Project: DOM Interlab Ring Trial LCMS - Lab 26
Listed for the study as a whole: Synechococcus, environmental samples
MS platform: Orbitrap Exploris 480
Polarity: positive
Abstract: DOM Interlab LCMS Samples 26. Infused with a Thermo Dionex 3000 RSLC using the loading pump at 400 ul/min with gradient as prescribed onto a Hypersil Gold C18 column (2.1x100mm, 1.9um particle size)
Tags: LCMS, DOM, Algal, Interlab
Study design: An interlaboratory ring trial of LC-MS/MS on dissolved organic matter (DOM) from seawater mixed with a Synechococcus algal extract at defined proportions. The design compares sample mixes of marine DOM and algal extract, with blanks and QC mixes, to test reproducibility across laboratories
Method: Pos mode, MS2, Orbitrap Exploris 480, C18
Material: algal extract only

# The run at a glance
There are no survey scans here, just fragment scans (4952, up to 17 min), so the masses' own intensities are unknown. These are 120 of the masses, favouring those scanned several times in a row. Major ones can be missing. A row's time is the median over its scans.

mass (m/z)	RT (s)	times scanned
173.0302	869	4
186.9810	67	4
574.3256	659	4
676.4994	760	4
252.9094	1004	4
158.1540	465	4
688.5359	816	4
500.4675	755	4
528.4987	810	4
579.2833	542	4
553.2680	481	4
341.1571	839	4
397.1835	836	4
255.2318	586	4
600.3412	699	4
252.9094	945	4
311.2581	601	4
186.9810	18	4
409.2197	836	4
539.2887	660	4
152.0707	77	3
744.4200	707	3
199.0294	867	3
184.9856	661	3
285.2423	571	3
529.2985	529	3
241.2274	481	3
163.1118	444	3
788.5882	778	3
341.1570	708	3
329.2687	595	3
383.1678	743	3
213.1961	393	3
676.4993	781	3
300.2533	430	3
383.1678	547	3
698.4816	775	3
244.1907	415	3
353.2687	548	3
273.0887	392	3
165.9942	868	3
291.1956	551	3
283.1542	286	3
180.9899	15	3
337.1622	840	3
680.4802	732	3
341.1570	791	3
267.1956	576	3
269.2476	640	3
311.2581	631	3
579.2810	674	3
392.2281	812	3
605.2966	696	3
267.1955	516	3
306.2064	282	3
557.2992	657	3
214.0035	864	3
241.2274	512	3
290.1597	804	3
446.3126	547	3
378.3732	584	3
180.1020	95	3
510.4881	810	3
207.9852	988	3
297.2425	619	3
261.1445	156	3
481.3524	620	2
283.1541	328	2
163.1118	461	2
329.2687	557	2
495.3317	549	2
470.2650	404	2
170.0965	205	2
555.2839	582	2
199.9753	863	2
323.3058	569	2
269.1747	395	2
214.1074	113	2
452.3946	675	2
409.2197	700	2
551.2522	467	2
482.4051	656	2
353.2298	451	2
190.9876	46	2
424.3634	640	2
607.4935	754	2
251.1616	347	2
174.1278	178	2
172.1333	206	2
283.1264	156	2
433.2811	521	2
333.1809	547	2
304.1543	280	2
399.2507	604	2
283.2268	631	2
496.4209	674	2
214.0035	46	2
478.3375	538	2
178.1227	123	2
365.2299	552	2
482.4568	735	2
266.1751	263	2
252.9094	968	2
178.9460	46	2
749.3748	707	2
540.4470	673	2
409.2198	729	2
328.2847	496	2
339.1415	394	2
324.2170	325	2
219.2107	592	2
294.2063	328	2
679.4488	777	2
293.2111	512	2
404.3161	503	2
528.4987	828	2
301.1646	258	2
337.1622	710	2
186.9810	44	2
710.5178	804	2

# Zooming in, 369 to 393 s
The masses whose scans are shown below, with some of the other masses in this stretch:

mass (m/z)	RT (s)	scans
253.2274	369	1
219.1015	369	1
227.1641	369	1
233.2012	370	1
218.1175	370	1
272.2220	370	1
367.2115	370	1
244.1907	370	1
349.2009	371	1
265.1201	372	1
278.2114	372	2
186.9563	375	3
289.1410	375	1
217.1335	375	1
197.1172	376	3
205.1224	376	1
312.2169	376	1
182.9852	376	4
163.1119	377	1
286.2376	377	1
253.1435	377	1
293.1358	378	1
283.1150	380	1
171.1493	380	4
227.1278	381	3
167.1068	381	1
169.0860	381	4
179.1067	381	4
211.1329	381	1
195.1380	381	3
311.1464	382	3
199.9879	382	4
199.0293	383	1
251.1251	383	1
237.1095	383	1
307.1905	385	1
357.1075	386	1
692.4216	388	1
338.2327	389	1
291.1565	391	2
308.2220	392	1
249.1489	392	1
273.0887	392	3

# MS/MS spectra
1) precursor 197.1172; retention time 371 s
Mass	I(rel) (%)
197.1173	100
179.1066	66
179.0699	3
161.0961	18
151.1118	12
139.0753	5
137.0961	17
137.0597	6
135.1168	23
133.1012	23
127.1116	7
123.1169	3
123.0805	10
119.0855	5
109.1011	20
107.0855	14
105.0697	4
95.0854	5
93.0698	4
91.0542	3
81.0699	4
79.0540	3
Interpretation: Level 2: Loliolide | C11H16O3 | [M+H]+ | C1(=O)C=C2C(C)(C)CC(O)CC2(C)O1. Belongs to Organoheterocyclic compounds / Benzofurans.

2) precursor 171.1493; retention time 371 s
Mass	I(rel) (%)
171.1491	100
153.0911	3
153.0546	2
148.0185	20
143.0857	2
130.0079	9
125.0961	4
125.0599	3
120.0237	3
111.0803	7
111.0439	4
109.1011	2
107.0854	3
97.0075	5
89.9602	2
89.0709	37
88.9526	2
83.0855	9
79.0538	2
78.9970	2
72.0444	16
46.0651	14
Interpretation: Ion C9H19N2O+, likely [M+H]+ of C9H18N2O; structure open.
Chance of each structure for C9H18N2O [M+H]+:
3-Cyclohexyl-1,1-dimethylurea, CN(C)C(=O)NC1CCCCC1, p=44%
not listed, p=56%

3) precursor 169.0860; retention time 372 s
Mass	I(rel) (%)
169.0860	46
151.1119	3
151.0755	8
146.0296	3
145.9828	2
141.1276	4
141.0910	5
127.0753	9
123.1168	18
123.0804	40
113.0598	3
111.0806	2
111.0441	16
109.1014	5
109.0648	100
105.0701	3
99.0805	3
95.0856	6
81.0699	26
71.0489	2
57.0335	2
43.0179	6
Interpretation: Ion formula C9H13O3+; adduct and structure open.

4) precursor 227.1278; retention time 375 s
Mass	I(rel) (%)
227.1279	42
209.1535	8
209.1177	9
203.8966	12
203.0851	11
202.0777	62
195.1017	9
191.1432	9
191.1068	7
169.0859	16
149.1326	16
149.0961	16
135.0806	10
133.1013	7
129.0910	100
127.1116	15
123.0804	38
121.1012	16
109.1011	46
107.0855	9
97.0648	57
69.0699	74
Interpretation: Ion C12H19O4+, likely [M+H]+ of C12H18O4; structure open.

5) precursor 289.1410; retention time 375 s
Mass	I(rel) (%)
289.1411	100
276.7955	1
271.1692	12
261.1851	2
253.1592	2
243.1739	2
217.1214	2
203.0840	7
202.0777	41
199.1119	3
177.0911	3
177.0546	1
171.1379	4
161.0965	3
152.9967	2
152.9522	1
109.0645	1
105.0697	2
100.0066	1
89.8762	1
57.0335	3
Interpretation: Ion formula C15H22NaO4+; adduct and structure open. This ion alone may not settle the call.

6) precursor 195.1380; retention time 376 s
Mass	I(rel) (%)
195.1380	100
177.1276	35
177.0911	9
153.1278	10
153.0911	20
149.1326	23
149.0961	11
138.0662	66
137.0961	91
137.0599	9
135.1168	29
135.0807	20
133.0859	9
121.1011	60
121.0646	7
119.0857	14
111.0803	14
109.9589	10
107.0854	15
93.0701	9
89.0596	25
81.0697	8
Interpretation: Neutral losses: H2O to 177.1276, C3H6 to 153.0911, CH2O2 to 149.1326, C2H4O2 to 135.1168. Ion C12H19O2+, likely [M+H]+ of C12H18O2; structure open.

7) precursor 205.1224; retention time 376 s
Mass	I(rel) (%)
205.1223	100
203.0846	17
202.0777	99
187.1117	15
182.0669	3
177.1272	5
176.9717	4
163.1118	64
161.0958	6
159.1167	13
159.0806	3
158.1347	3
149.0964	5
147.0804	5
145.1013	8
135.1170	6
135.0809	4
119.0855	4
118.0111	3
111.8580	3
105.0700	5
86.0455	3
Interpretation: Neutral losses: H2O to 187.1117, C2H2O to 163.1118, CH2O2 to 159.1167. Ion formula C13H17O2+; adduct and structure open.

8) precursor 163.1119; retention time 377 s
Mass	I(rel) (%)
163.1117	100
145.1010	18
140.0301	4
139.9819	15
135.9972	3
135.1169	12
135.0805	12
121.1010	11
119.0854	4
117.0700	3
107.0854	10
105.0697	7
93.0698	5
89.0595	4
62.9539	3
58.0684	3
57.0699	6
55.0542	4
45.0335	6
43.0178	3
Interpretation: Ion formula C11H15O+; adduct and structure open.

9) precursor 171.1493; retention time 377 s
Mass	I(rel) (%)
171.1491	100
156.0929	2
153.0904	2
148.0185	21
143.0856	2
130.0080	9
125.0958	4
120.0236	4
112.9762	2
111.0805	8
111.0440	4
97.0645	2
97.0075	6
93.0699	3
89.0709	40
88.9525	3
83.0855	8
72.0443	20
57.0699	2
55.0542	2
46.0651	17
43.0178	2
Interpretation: Ion C9H19N2O+, likely [M+H]+ of C9H18N2O; structure open.
Chance of each structure for C9H18N2O [M+H]+:
3-Cyclohexyl-1,1-dimethylurea, CN(C)C(=O)NC1CCCCC1, p=44%
not listed, p=56%

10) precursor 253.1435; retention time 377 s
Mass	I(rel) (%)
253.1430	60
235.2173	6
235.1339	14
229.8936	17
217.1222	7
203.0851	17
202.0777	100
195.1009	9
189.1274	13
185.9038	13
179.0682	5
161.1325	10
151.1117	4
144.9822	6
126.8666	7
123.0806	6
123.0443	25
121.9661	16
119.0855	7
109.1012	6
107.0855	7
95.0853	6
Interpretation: Neutral losses: H2O to 235.1339, CH2O2 + H2O to 189.1274. Ion C14H21O4+, likely [M+H]+ of C14H20O4; structure open. Much of the strong signal is not assigned to this ion.

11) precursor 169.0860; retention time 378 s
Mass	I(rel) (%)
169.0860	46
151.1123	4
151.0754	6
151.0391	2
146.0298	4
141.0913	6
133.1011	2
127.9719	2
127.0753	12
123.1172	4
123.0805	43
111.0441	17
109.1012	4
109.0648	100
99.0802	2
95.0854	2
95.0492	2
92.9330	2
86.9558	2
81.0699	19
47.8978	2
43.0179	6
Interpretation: Ion formula C9H13O3+; adduct and structure open.

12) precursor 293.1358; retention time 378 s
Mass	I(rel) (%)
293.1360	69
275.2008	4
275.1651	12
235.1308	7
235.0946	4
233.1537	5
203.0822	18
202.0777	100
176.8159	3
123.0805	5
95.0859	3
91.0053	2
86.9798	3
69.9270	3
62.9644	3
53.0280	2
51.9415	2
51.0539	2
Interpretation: Ion formula C14H22NaO5+; adduct and structure open. This ion alone may not settle the call.

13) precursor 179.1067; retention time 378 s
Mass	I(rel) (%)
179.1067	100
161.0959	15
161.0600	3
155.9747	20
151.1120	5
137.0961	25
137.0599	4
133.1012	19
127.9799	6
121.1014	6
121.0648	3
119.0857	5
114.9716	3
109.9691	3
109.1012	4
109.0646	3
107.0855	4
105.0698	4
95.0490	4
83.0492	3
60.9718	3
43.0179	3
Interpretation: Ion formula C11H15O2+; adduct and structure open.

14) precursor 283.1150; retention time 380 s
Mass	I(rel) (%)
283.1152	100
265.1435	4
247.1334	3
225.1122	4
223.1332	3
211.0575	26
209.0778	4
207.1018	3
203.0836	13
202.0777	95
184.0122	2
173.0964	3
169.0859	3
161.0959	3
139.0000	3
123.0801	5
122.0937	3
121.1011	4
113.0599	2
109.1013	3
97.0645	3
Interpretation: Ion formula probably C12H20NaO6+. This ion alone may not settle the call.

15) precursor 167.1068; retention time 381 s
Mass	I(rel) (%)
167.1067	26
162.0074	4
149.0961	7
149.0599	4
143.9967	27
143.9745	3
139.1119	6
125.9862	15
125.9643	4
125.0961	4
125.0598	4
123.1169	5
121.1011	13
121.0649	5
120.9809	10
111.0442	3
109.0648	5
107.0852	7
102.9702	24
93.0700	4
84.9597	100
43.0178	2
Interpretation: Neutral losses: CH2O2 to 121.1011. Ion formula probably C10H15O2+. Much of the strong signal is not assigned to this ion.

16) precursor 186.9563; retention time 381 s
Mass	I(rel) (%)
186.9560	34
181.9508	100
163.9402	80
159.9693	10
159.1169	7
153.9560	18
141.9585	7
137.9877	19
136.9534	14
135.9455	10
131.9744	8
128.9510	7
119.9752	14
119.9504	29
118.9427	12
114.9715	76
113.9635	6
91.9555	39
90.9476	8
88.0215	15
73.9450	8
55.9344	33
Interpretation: Likely inorganic or metal-containing ion.

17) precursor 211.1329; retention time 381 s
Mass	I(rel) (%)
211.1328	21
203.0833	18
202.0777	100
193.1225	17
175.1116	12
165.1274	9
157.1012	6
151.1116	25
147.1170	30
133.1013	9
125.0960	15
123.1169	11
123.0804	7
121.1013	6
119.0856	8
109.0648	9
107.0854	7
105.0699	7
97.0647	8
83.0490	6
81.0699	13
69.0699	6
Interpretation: Neutral losses: H2O to 193.1225, 2 H2O to 175.1116, C2H4O2 to 151.1116, CH2O2 + H2O to 147.1170. Ion C12H19O3+, likely [M+H]+ of C12H18O3; structure open.

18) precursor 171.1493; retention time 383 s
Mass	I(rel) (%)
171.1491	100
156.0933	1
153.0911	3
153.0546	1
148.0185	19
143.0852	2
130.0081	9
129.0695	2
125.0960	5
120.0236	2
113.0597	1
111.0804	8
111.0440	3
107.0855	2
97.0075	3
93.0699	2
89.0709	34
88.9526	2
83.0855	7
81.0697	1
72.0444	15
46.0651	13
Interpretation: Ion C9H19N2O+, likely [M+H]+ of C9H18N2O; structure open.
Chance of each structure for C9H18N2O [M+H]+:
3-Cyclohexyl-1,1-dimethylurea, CN(C)C(=O)NC1CCCCC1, p=44%
not listed, p=56%

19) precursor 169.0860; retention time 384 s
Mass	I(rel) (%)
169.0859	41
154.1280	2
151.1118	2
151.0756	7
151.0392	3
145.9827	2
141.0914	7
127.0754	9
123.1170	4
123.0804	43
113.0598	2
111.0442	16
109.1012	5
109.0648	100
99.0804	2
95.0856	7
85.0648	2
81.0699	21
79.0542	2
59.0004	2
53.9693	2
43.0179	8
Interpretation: Ion formula C9H13O3+; adduct and structure open.

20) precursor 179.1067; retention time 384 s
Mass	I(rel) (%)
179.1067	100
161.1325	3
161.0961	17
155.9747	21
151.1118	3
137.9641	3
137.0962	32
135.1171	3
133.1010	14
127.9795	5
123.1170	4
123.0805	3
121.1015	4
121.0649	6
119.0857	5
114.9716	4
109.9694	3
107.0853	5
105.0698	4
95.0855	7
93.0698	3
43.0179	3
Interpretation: Ion formula C11H15O2+; adduct and structure open.

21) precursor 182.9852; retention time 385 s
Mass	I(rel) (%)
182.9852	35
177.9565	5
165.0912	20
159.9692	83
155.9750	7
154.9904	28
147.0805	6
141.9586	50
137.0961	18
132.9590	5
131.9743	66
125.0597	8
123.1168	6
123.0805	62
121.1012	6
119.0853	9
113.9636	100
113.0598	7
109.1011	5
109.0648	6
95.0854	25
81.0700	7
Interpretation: Neutral losses: CO to 154.9904. No confident formula. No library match.

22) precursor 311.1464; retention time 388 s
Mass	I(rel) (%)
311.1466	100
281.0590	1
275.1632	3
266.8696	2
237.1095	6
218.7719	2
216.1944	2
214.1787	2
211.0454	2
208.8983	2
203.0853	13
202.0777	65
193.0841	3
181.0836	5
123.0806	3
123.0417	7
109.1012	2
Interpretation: Ion formula probably C14H24NaO6+. This spectrum alone may not be enough to confirm it.

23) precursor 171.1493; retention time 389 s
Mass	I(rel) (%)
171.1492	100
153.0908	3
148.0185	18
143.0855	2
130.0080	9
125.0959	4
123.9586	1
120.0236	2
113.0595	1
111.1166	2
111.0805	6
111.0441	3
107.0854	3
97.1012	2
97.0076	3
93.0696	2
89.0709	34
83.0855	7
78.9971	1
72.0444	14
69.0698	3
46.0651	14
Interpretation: Ion C9H19N2O+, likely [M+H]+ of C9H18N2O; structure open.
Chance of each structure for C9H18N2O [M+H]+:
3-Cyclohexyl-1,1-dimethylurea, CN(C)C(=O)NC1CCCCC1, p=44%
not listed, p=56%

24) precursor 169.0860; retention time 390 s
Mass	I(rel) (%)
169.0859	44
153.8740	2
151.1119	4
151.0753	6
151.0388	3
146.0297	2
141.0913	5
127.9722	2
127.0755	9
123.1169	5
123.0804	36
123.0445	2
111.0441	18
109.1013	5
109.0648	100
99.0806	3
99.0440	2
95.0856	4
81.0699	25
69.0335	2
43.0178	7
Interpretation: Ion formula C9H13O3+; adduct and structure open.

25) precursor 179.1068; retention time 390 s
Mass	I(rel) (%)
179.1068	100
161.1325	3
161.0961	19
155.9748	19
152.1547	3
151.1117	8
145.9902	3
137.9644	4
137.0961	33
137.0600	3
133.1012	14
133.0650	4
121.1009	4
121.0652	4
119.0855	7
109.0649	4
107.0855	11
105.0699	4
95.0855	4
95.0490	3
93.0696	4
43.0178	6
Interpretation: Neutral losses: H2O to 161.0961, CO to 151.1117, C2H2O to 137.0961, CH2O2 to 133.1012. Ion C11H15O2+, likely [M+H]+ of C11H14O2; structure open. Class: Organooxygen compounds.
Chance of each structure for C11H14O2 [M+H]+:
3-acetyl-2,4,4-trimethylcyclohexa-2,5-dien-1-one, CC(=O)C1=C(C)C(=O)C=CC1(C)C, p=16%
2,6-dimethyl-6-(2-oxopropyl)cyclohexa-2,4-dien-1-one, CC(=O)CC1(C)C=CC=C(C)C1=O, p=10%
5-acetyl-4,6,6-trimethylcyclohexa-2,4-dien-1-one, CC(=O)C1=C(C)C=CC(=O)C1(C)C, p=7%
not listed, p=67%

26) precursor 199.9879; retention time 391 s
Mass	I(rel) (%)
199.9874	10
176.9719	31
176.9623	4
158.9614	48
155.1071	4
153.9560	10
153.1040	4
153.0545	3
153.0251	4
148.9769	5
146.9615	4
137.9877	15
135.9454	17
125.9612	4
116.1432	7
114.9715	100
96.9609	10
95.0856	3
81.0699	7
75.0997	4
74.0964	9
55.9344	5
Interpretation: Likely inorganic or metal-containing ion.

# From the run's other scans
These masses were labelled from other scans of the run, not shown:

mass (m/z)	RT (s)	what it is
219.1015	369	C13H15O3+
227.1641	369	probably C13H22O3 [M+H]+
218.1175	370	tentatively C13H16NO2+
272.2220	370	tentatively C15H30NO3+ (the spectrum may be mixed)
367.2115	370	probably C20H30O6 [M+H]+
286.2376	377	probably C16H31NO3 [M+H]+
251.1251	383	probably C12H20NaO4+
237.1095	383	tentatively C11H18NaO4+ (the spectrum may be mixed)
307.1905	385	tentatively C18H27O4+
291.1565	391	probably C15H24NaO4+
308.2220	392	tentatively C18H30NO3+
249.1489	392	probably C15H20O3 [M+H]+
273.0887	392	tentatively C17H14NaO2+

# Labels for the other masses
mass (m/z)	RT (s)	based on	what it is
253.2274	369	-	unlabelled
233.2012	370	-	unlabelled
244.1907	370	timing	probably [M+NH4]+ of the molecule that gives 227.1641 (C13H22O3)
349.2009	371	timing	probably [M+H-H2O]+ of the molecule that gives 367.2115 (C20H30O6)
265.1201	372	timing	probably [M+K]+ of the molecule that gives 227.1641 (C13H22O3)
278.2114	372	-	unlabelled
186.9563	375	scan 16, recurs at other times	probably an inorganic or metal-containing ion (perhaps background, or a peak's tail)
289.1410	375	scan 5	probably C15H22NaO4+
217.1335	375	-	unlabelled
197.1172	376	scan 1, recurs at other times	putatively Loliolide, C11H16O3 [M+H]+ (perhaps background, or a peak's tail)
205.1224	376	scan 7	probably C13H17O2+
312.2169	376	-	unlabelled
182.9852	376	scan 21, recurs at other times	unlabelled (perhaps background, or a peak's tail)
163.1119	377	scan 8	C11H15O+
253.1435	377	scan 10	probably C14H20O4 [M+H]+ (the spectrum may be mixed)
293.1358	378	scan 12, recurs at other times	probably C14H22NaO5+ (perhaps background, or a peak's tail)
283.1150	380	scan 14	tentatively C12H20NaO6+
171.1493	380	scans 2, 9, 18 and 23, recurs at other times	probably C9H18N2O [M+H]+ (perhaps background, or a peak's tail)
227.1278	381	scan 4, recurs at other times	probably C12H18O4 [M+H]+ (perhaps background, or a peak's tail)
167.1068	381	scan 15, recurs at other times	tentatively C10H15O2+ (the spectrum may be mixed) (perhaps background, or a peak's tail)
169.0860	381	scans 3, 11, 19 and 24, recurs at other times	C9H13O3+ (perhaps background, or a peak's tail)
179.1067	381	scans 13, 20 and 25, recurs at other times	probably C11H14O2 [M+H]+ (perhaps background, or a peak's tail)
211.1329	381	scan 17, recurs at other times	probably C12H18O3 [M+H]+ (perhaps background, or a peak's tail)
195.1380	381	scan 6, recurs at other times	probably C12H18O2 [M+H]+ (perhaps background, or a peak's tail)
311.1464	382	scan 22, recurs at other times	tentatively C14H24NaO6+ (perhaps background, or a peak's tail)
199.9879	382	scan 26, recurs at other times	probably an inorganic or metal-containing ion (perhaps background, or a peak's tail)
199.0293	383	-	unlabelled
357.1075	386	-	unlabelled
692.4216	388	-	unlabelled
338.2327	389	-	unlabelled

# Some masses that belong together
- At 369 s, 3 masses probably come from one molecule, C13H22O3: 227.1641 [M+H]+, 244.1907 [M+NH4]+ and 265.1201 [M+K]+.
- At 370 s, 2 masses probably come from one molecule, C20H30O6: 367.2115 [M+H]+ and 349.2009 [M+H-H2O]+.